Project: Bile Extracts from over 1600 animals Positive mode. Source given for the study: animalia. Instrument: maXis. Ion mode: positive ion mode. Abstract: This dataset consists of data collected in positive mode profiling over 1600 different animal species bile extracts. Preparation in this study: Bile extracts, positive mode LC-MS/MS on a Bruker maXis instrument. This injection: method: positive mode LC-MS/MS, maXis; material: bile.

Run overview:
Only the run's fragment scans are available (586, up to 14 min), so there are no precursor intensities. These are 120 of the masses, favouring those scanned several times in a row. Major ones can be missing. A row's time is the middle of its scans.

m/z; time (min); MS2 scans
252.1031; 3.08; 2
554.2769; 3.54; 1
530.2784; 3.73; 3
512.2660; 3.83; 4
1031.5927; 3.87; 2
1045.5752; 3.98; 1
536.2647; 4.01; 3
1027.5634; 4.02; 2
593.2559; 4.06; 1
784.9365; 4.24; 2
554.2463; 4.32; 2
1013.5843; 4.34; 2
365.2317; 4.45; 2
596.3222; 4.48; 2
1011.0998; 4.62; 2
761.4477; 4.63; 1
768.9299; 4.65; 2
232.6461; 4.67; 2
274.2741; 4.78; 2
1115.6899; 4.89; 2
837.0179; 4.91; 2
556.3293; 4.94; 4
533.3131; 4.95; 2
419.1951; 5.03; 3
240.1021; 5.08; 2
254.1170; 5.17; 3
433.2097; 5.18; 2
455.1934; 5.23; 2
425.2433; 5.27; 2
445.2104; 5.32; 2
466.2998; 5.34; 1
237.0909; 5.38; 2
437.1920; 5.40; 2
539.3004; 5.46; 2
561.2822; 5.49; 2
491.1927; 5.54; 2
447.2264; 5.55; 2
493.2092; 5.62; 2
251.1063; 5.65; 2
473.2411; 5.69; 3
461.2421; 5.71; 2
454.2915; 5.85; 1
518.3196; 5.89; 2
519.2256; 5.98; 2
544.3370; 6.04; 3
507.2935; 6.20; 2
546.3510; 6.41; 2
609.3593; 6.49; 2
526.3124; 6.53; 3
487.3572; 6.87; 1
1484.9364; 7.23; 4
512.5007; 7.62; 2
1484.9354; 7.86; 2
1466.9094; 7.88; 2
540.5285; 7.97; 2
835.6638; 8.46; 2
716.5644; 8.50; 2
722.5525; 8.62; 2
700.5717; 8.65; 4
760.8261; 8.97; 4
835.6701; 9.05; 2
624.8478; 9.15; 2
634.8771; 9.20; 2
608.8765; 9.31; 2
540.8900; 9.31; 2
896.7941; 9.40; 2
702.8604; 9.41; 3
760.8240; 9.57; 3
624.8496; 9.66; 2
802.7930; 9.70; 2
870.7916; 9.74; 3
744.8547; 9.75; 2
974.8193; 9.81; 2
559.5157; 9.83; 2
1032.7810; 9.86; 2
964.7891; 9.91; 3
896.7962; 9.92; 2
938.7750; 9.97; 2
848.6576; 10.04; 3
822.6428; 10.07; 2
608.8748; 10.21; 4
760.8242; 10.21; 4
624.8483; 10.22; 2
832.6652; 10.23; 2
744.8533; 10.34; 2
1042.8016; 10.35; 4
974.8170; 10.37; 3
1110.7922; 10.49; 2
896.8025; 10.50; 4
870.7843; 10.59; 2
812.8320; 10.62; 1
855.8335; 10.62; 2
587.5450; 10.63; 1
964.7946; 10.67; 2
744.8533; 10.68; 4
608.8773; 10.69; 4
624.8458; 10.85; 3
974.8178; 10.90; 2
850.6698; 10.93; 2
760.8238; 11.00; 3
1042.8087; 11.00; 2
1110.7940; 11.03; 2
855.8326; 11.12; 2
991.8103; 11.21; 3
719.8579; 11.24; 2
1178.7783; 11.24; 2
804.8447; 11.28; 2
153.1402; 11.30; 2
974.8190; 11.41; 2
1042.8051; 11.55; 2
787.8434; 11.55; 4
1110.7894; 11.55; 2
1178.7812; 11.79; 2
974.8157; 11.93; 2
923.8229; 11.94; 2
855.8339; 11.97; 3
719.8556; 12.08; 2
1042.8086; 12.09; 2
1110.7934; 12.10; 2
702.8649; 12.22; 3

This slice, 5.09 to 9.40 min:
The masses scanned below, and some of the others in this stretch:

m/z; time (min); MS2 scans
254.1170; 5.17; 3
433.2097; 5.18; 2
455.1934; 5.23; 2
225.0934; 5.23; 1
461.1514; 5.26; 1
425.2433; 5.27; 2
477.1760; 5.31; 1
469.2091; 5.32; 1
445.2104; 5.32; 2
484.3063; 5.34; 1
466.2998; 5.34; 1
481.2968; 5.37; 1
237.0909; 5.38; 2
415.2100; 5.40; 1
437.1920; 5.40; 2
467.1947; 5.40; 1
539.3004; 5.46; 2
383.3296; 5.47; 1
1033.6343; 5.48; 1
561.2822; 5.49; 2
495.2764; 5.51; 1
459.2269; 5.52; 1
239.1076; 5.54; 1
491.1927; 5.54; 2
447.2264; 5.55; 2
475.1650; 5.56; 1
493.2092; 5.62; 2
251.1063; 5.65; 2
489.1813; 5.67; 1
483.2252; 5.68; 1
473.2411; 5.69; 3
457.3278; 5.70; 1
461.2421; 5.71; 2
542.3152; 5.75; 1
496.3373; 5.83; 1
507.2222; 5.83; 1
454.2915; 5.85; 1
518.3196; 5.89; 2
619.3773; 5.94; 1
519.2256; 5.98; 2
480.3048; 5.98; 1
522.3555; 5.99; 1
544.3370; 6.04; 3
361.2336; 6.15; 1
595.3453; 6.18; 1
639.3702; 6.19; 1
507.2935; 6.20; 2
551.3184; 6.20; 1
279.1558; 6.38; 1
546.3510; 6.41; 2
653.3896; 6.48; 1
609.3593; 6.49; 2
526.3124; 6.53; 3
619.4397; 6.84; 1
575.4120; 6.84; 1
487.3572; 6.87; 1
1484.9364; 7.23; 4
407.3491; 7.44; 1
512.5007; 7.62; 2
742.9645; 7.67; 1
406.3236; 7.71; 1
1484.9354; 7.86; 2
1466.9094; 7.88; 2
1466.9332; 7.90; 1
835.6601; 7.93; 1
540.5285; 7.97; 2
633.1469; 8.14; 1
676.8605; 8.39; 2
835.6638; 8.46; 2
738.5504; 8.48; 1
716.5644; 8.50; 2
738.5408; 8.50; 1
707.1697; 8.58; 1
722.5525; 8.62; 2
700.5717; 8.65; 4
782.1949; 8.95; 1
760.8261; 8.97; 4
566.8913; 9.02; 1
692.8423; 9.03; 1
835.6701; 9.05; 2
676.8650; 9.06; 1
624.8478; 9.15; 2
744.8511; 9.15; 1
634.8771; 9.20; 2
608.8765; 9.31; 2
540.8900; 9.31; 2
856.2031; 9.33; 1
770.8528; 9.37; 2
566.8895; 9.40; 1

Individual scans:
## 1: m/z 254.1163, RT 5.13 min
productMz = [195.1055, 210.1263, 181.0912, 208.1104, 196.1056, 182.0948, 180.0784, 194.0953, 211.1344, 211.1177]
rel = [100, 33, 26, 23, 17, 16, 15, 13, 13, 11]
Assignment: Ion C16H16NO2+, likely [M+H]+ of C16H15NO2; structure open.
Peak assignments:
- m/z 210.1263 C15H16N+ (CO2 lost)
- m/z 208.1104 C15H14N+ (CH2O2 lost)
- m/z 194.0953 C14H12N+ (C2H4O2 lost)
- m/z 182.0948 C13H12N+ (C3H4O2 lost)

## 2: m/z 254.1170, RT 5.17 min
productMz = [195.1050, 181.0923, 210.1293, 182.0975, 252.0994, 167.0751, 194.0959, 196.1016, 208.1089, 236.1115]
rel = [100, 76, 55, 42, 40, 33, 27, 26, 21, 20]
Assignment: Ion C16H16NO2+, likely [M+H]+ of C16H15NO2; structure open.

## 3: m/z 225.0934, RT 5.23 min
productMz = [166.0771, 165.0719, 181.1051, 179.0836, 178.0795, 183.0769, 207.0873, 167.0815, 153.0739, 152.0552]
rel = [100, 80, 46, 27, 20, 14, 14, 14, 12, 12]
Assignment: Losses from the precursor: CO2 to 181.1051, C2H4O2 to 165.0719.

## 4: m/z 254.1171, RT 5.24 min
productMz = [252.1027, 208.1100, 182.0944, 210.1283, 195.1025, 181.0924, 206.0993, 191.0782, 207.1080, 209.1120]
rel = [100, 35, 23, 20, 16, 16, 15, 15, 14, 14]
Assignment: Ion C16H16NO2+, likely [M+H]+ of C16H15NO2; structure open.

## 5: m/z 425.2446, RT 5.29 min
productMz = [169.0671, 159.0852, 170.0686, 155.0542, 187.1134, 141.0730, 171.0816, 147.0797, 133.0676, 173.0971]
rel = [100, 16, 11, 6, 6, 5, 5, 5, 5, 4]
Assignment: Best ion formula, uncertain: C25H38KO3+. Another ion of the same compound would help confirm this. Some main peaks are unassigned, so the spectrum may be mixed.

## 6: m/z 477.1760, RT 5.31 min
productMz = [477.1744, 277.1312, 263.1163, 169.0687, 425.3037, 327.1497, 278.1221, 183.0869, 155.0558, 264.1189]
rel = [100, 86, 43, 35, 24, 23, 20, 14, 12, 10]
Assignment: Unassigned.

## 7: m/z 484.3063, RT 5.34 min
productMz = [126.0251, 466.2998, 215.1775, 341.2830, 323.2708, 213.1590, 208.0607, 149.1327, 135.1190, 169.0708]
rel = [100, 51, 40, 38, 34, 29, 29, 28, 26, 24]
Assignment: [M+H]+ of C26H45NO5S; best candidate, uncertain: Taurolithocholic acid, CC(CCC(=O)NCCS(=O)(=O)O)C1CCC2C3CCC4CC(O)CCC4(C)C3CCC12C. Class: Steroids and steroid derivatives.
Peak assignments:
- m/z 466.2998 C26H44NO4S+ (H2O lost)
- m/z 341.2830 C24H37O+
- m/z 323.2708 C24H35+
- m/z 215.1775 C16H23+
- m/z 208.0607 C10H10NO4+
- m/z 149.1327 C11H17+
Structure candidates for C26H45NO5S [M+H]+, most likely first:
- Taurolithocholic acid, CC(CCC(=O)NCCS(=O)(=O)O)C1CCC2C3CCC4CC(O)CCC4(C)C3CCC12C, p=54%
- CC(CCC(=O)NCCS(=O)(=O)O)C1CCC2C3CCC4CC(O)CCC4(C)C3CC(C)C12, p=4%
- none of these, p=42%

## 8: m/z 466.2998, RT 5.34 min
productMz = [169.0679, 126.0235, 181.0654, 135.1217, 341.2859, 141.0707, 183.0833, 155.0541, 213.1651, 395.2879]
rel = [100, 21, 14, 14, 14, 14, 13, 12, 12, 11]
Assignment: [M+H-H2O]+ of C26H45NO5S; a weak lead is Taurolithocholic acid, CC(CCC(=O)NCCS(=O)(=O)O)C1CCC2C3CCC4CC(O)CCC4(C)C3CCC12C or something close to it. A better scan would help confirm this.
Peak assignments:
- m/z 183.0833 C10H15OS+
- m/z 181.0654 C13H9O+
- m/z 169.0679 C9H13OS+
- m/z 141.0707 C11H9+
Structure candidates for C26H45NO5S [M+H-H2O]+, most likely first:
- Taurolithocholic acid, CC(CCC(=O)NCCS(=O)(=O)O)C1CCC2C3CCC4CC(O)CCC4(C)C3CCC12C, p=23%
- CC(CCC(=O)NCCS(=O)(=O)O)C1CCC2C3C(O)CC4CCCCC4(C)C3CCC12C, p=3%
- none of these, p=74%

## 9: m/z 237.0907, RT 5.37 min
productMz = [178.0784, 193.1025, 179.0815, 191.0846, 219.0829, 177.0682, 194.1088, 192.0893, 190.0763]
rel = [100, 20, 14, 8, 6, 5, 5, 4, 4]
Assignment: Ion C16H13O2+, likely [M+H]+ of C16H12O2; structure open.
Peak assignments:
- m/z 193.1025 C15H13+ (CO2 lost)
- m/z 191.0846 C15H11+ (CH2O2 lost)
- m/z 177.0682 C14H9+ (C2H4O2 lost)

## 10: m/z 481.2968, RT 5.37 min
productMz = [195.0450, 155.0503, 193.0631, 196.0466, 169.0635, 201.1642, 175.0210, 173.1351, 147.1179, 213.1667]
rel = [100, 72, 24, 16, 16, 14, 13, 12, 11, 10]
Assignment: Ion C27H45O5S+, likely [M+H-2H2O]+ of C27H48O7S; structure open. Class: Steroids and steroid derivatives. A better scan would help confirm this.
Peak assignments:
- m/z 213.1667 C13H25S+
- m/z 201.1642 C15H21+
- m/z 195.0450 C13H7O2+
- m/z 193.0631 C14H9O+
- m/z 175.0210 C10H7OS+
- m/z 173.1351 C10H21S+
- m/z 169.0635 C12H9O+
- m/z 155.0503 C11H7O+
- m/z 147.1179 C11H15+

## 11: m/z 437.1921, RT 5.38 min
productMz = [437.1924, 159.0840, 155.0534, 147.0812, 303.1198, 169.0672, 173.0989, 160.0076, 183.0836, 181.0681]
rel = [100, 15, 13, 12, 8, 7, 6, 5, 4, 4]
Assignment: Best ion formula, uncertain: C24H30NaO6+. A better scan would help confirm this.

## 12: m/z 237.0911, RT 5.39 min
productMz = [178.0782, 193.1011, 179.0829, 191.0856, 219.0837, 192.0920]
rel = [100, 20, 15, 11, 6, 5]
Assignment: Losses from the precursor: CO2 to 193.1011, CH2O2 to 191.0856. Candidate ion formulas, none certain: C16H13O2+ 0.93. Assuming C16H13O2+: assigned product ions: 193.1011 C15H13+, 191.0856 C15H11+.

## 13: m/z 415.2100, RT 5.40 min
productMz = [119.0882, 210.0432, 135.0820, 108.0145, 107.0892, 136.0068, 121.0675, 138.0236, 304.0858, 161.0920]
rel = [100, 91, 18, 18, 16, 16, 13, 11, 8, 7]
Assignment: Ion formula C24H31O6+; adduct and structure open. Some main peaks are unassigned, so the spectrum may be mixed.

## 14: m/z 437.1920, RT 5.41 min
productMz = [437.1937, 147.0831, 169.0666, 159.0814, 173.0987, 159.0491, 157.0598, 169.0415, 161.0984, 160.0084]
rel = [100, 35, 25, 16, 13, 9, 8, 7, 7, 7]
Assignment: Best ion formula, uncertain: C24H30NaO6+. A better scan would help confirm this.

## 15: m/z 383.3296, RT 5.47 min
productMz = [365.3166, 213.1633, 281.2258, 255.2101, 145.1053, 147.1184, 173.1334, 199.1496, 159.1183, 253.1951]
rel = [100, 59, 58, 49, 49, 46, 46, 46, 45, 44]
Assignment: Ion C27H43O+, likely [M+H-2H2O]+ of C27H46O3; structure open. Class: Steroids and steroid derivatives.
Peak assignments:
- m/z 365.3166 C27H41+ (H2O lost)
- m/z 281.2258 C21H29+
- m/z 255.2101 C19H27+
- m/z 253.1951 C19H25+
- m/z 213.1633 C16H21+
- m/z 199.1496 C15H19+
- m/z 173.1334 C13H17+
Structure candidates for C27H46O3 [M+H-2H2O]+, most likely first:
- CC(C)=CCCC(C)C1CCC2C3C(O)CC4CC(O)CCC4(C)C3CC(O)C12C, p=11%
- none of these, p=89%

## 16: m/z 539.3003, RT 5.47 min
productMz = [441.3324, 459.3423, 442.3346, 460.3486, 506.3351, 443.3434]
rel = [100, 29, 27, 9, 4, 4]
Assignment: Ion C27H48NaO7S+, likely [M+Na]+ of C27H48O7S; structure open. Class: Steroids and steroid derivatives.
Peak assignments:
- m/z 459.3423 C27H48NaO4+ (SO3 lost)
- m/z 441.3324 C27H46NaO3+ (H2O4S lost)

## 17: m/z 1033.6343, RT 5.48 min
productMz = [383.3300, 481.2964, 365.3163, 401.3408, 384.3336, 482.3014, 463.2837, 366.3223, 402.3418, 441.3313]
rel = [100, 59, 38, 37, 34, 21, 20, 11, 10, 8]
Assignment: Best ion formula, uncertain: C54H97O14S2+.
Peak assignments:
- m/z 441.3313 C29H45O3+
- m/z 365.3163 C27H41+

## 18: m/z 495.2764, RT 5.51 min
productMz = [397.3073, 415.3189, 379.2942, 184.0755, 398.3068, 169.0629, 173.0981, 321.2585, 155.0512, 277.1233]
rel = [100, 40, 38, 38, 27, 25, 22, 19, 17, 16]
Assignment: Losses from the precursor: SO3 to 415.3189.

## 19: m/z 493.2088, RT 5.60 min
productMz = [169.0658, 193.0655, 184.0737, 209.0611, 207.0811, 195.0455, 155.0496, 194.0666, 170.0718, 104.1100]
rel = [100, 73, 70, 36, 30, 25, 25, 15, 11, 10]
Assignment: Candidate ion formulas, none certain: C26H29N4O6+ 0.13.

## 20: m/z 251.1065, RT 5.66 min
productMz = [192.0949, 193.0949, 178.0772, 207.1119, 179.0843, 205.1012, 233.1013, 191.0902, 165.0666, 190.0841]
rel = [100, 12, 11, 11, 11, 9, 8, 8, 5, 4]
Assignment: Candidate ion formulas, none certain: C17H15O2+ 0.86. Assuming C17H15O2+: peaks explained: 205.1012 C16H13+, 179.0843 C14H11+.

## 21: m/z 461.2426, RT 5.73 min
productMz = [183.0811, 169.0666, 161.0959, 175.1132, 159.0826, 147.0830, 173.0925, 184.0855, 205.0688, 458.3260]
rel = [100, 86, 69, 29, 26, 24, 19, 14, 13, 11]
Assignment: Best ion formula, uncertain: C28H38KO3+. Another ion of the same compound would help confirm this.

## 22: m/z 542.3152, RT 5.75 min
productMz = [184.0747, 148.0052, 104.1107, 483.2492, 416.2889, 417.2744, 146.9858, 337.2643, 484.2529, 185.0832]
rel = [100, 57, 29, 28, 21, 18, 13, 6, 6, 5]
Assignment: Ion formula C26H50NNaO7P+; adduct and structure open. Class: Glycerophospholipids. A better scan would help confirm this.
Peak assignments:
- m/z 483.2492 C23H41NaO7P+ (C3H9N lost)

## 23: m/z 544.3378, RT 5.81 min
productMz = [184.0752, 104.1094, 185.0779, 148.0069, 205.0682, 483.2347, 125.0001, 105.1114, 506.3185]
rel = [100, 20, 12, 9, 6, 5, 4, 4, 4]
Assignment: A weak lead: LPC 20:4, C28H50NO7P, [M+H]+. A better scan would help confirm this.
Peak assignments:
- m/z 506.3185 C25H49NO7P+ (C3H2 lost)
- m/z 184.0752 C12H10NO+
- m/z 125.0001 C2H6O4P+

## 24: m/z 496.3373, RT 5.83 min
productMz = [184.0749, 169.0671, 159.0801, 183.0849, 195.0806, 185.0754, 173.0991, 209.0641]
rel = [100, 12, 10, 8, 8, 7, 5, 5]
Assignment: Ion formula C24H51NO7P+; adduct and structure open. Class: Glycerophospholipids.
Peak assignments:
- m/z 195.0806 C14H11O+
- m/z 184.0749 C12H10NO+
- m/z 159.0801 C11H11O+

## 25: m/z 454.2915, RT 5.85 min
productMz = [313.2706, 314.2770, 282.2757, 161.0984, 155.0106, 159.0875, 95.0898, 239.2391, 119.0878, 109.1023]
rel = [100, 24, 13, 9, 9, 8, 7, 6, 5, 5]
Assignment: Fragments are those of a lysophosphatidylethanolamine. Mass fits LPE 16:0, C21H44NO7P, as [M+H]+.
Peak assignments:
- m/z 313.2706 C19H37O3+
- m/z 155.0106 C3H8O5P+
- m/z 109.1023 C8H13+

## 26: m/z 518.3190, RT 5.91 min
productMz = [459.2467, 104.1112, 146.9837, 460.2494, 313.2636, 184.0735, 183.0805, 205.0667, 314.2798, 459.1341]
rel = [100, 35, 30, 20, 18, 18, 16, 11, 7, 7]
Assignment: A weak lead: LPC 16:0, C24H50NO7P, [M+Na]+.
Peak assignments:
- m/z 459.2467 C21H41NaO7P+ (C3H9N lost)
- m/z 183.0805 C13H11O+
- m/z 146.9837 C4H4O4P+

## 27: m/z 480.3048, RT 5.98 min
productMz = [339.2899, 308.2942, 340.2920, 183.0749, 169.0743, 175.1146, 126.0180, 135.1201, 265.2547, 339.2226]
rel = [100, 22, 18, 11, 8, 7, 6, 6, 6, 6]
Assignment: LPE 18:1, C23H46NO7P, [M+H]+; lysophosphatidylethanolamine by its class-specific fragments.
Peak assignments:
- m/z 339.2899 C21H39O3+
- m/z 308.2942 C20H38NO+
- m/z 265.2547 C18H33O+
- m/z 126.0180 C5H4NO3+

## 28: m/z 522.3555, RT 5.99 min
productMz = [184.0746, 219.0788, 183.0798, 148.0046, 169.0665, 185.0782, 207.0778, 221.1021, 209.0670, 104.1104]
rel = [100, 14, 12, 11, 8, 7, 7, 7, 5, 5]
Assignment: Ion formula C26H53NO7P+; adduct and structure open.
Peak assignments:
- m/z 207.0778 C8H16O4P+
- m/z 183.0798 C13H11O+

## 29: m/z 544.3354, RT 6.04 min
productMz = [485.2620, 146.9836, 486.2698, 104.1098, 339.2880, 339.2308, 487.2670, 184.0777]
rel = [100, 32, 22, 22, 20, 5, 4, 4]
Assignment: Ion C26H52NNaO7P+, likely [M+Na]+ of C26H52NO7P; structure open. Class: Glycerophospholipids.
Peak assignments:
- m/z 485.2620 C23H43NaO7P+ (C3H9N lost)
- m/z 146.9836 C4H4O4P+

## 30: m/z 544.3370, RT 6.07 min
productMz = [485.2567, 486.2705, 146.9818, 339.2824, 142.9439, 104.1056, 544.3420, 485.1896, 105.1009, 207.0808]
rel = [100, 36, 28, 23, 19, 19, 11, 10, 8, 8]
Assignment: Ion formula C26H52NNaO7P+; adduct and structure open. Another ion of the same compound would help confirm this.

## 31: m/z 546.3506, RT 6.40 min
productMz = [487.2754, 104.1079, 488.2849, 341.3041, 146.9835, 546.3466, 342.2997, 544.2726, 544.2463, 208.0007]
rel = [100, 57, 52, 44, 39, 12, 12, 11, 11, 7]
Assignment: A weak lead: LPC 18:0, C26H54NO7P, [M+Na]+.
Peak assignments:
- m/z 546.3466 C26H54NNaO7P+ precursor
- m/z 487.2754 C23H45NaO7P+ (C3H9N lost)
- m/z 342.2997 C20H40NO3+
- m/z 341.3041 C21H41O3+
- m/z 146.9835 C4H4O4P+
- m/z 104.1079 C5H14NO+

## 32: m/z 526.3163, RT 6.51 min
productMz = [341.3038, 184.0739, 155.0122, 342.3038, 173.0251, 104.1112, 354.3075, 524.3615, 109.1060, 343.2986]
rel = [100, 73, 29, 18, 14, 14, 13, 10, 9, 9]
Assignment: A weak lead: LPS 18:0, C24H48NO9P, [M+H]+.
Peak assignments:
- m/z 341.3038 C21H41O3+

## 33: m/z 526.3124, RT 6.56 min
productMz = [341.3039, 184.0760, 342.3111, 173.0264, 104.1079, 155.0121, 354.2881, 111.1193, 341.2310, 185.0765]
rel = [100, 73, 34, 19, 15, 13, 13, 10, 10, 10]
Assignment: A weak lead: LPS 18:0, C24H48NO9P, [M+H]+.
Peak assignments:
- m/z 341.3039 C21H41O3+
- m/z 341.2310 C19H33O5+
- m/z 184.0760 C12H10NO+
- m/z 104.1079 C5H14NO+

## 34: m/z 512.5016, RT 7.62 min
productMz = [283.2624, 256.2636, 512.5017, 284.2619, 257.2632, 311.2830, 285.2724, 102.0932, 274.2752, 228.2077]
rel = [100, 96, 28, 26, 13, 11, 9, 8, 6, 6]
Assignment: Ion formula C32H66NO3+; adduct and structure open.
Peak assignments:
- m/z 512.5017 C32H66NO3+ precursor
- m/z 283.2624 C18H35O2+
- m/z 274.2752 C16H36NO2+
- m/z 256.2636 C16H34NO+

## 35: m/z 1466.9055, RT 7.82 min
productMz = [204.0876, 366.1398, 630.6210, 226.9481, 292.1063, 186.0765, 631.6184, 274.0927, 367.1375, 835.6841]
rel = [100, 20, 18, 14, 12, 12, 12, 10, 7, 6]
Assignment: Best ion formula, uncertain: C73H132N3O26+.
Peak assignments:
- m/z 366.1398 C14H24NO10+
- m/z 292.1063 C17H14N3O2+
- m/z 274.0927 C11H16NO7+
- m/z 204.0876 C8H14NO5+
- m/z 186.0765 C8H12NO4+

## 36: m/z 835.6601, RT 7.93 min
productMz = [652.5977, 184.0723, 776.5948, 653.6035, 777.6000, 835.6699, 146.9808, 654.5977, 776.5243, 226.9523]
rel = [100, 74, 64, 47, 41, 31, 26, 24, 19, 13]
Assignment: [M+Na]+ of SM 42:2;O2, C47H93N2O6P.
Peak assignments:
- m/z 835.6699 C47H93N2NaO6P+ precursor
- m/z 776.5948 C44H84NNaO6P+ (C3H9N lost)

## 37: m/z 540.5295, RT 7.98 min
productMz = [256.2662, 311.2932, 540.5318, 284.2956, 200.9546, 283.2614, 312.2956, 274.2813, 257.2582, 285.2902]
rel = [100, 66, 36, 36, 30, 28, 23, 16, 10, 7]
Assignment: Best ion formula, uncertain: C34H70NO3+. A better scan would help confirm this. Some main peaks are unassigned, so the spectrum may be mixed.

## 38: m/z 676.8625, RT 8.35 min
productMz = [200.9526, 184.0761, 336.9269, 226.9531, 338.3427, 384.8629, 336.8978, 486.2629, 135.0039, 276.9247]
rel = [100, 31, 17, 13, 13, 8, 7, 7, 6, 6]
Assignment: Likely inorganic or metal-containing ion.

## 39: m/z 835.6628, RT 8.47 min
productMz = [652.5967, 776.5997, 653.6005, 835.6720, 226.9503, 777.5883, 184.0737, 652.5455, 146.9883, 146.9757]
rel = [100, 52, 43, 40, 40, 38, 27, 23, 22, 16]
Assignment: Likely the lipid SM 42:2;O2 (C47H93N2O6P, [M+Na]+).
Peak assignments:
- m/z 835.6720 C47H93N2NaO6P+ precursor
- m/z 777.5883 C43H83N2NaO6P+ (C4H10 lost)

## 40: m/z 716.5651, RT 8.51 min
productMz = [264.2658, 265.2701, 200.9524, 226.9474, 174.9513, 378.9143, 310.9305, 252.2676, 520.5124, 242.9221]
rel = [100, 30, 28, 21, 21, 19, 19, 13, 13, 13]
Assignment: Ion C40H78NO9+, likely [M+H]+ of C40H77NO9; structure open. Some main peaks are unassigned, so the spectrum may be mixed.

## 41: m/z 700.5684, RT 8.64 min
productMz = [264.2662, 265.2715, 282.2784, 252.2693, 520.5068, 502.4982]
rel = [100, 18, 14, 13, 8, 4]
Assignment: Level 3: HexCer 18:1;O2/16:0 | C40H77NO8 | [M+H]+.
Peak assignments:
- m/z 520.5068 C34H66NO2+
- m/z 502.4982 C34H64NO+
- m/z 282.2784 C18H36NO+
- m/z 264.2662 C18H34N+
- m/z 252.2693 C17H34N+

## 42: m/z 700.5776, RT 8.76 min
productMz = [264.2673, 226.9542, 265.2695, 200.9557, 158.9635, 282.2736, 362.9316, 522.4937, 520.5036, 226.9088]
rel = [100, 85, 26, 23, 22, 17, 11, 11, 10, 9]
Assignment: Ion C40H78NO8+, likely [M+H]+ of C40H77NO8; structure open. Some main peaks are unassigned, so the spectrum may be mixed.

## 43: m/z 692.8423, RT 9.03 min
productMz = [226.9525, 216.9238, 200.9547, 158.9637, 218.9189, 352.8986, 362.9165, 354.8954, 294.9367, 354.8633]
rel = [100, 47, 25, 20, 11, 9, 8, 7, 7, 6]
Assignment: Likely inorganic or metal-containing ion.

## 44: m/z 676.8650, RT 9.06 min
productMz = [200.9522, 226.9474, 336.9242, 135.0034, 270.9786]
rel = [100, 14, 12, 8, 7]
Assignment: Likely inorganic or metal-containing ion.

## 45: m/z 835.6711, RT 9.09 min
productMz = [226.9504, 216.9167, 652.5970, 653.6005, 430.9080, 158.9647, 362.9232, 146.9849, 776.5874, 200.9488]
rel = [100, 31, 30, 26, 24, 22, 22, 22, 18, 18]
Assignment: Ion formula C47H93N2NaO6P+; adduct and structure open.

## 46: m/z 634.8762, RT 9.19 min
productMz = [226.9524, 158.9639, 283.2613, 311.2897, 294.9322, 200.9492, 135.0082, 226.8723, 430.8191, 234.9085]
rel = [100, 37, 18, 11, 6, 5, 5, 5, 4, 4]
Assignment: Likely salt cluster ion.

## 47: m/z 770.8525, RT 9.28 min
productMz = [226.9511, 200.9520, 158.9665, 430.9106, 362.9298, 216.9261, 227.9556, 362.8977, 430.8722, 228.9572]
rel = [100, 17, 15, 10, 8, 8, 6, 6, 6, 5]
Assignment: Likely salt cluster ion.

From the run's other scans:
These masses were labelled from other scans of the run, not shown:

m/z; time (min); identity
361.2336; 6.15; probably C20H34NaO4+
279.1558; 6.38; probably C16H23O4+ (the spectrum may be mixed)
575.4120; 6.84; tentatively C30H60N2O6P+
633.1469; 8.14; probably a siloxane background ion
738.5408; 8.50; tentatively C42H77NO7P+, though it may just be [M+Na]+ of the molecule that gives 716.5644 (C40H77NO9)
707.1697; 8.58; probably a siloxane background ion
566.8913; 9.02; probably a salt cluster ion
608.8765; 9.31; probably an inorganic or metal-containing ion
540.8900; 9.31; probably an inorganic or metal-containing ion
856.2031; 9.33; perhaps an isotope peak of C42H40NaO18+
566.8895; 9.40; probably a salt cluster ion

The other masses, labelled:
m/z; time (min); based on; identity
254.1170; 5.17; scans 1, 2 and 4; probably C16H15NO2 [M+H]+
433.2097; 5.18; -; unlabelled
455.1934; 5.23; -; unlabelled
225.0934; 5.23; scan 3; unlabelled
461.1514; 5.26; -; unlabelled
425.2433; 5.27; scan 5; tentatively C25H38KO3+ (the spectrum may be mixed)
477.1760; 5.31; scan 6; unlabelled
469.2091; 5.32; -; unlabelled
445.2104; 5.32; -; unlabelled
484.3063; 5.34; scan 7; tentatively Taurolithocholic acid, C26H45NO5S [M+H]+
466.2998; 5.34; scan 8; tentatively Taurolithocholic acid or an isomer, C26H45NO5S [M+H-H2O]+
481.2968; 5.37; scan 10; probably C27H48O7S [M+H-2H2O]+
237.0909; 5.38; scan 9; probably C16H12O2 [M+H]+
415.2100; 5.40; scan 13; probably C24H31O6+ (the spectrum may be mixed)
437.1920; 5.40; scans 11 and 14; tentatively C24H30NaO6+
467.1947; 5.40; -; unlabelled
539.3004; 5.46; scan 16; probably C27H48O7S [M+Na]+
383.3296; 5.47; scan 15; probably C27H46O3 [M+H-2H2O]+
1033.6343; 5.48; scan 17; tentatively C54H97O14S2+
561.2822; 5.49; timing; probably [M+2Na-H]+ of the molecule that gives 539.3004 (C27H48O7S)
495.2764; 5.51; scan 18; unlabelled
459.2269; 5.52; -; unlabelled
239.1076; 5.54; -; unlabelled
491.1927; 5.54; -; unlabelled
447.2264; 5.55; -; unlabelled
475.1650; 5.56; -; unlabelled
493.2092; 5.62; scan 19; unlabelled
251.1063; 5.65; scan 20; unlabelled
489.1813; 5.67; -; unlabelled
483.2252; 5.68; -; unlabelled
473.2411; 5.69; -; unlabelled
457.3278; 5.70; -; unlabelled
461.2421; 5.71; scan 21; tentatively C28H38KO3+
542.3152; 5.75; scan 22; probably C26H50NNaO7P+
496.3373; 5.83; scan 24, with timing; probably [M+H]+ of the molecule that gives 518.3196 (tentatively LPC 16:0)
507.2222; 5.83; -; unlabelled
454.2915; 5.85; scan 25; LPE 16:0, C21H44NO7P [M+H]+
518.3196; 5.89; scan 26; tentatively LPC 16:0, C24H50NO7P [M+Na]+
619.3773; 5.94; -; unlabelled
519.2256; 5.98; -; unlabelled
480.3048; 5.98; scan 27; LPE 18:1, C23H46NO7P [M+H]+
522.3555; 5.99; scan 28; C26H53NO7P+
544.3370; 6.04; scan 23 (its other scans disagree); tentatively LPC 20:4, C28H50NO7P [M+H]+
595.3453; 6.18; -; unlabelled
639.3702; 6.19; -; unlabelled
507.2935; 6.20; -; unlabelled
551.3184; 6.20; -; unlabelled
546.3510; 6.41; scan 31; tentatively LPC 18:0, C26H54NO7P [M+Na]+
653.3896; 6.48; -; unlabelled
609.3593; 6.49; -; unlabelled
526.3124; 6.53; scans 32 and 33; tentatively LPS 18:0, C24H48NO9P [M+H]+
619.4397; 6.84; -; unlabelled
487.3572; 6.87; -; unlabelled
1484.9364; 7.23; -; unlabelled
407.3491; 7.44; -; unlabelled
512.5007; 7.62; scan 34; C32H66NO3+
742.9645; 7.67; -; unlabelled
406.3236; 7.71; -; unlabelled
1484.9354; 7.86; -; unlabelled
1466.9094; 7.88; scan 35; tentatively C73H132N3O26+
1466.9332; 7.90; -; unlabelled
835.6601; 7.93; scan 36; SM 42:2;O2, C47H93N2O6P [M+Na]+
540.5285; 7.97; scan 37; tentatively C34H70NO3+ (the spectrum may be mixed)
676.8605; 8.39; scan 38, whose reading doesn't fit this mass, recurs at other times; unlabelled (perhaps background, or a peak's tail)
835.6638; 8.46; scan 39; likely SM 42:2;O2, C47H93N2O6P [M+Na]+
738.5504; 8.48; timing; probably [M+Na]+ of the molecule that gives 716.5644 (C40H77NO9)
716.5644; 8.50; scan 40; probably C40H77NO9 [M+H]+ (the spectrum may be mixed)
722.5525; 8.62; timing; probably [M+Na]+ of the molecule that gives 700.5717 (HexCer 18:1;O2/16:0)
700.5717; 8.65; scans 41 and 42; HexCer 18:1;O2/16:0, C40H77NO8 [M+H]+
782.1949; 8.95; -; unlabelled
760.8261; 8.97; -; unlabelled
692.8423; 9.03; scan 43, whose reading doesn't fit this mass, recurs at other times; unlabelled (perhaps background, or a peak's tail)
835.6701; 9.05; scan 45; probably C47H93N2NaO6P+
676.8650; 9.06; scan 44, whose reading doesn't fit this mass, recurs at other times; unlabelled (perhaps background, or a peak's tail)
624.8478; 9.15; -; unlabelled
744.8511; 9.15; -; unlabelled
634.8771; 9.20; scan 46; probably a salt cluster ion
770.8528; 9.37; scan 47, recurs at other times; probably a salt cluster ion (perhaps background, or a peak's tail)

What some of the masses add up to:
- At 5.46 min, 2 masses probably come from one molecule, C27H48O7S: 539.3004 [M+Na]+ and 561.2822 [M+2Na-H]+.
- At 5.89 min, 2 masses probably come from one molecule, tentatively LPC 16:0 (C24H50NO7P): 518.3196 [M+Na]+ and 496.3373 [M+H]+.
- At 8.50 min, 2 masses probably come from one molecule, C40H77NO9: 716.5644 [M+H]+ and 738.5504 [M+Na]+.
- At 8.65 min, 2 masses probably come from one molecule, HexCer 18:1;O2/16:0 (C40H77NO8): 700.5717 [M+H]+ and 722.5525 [M+Na]+.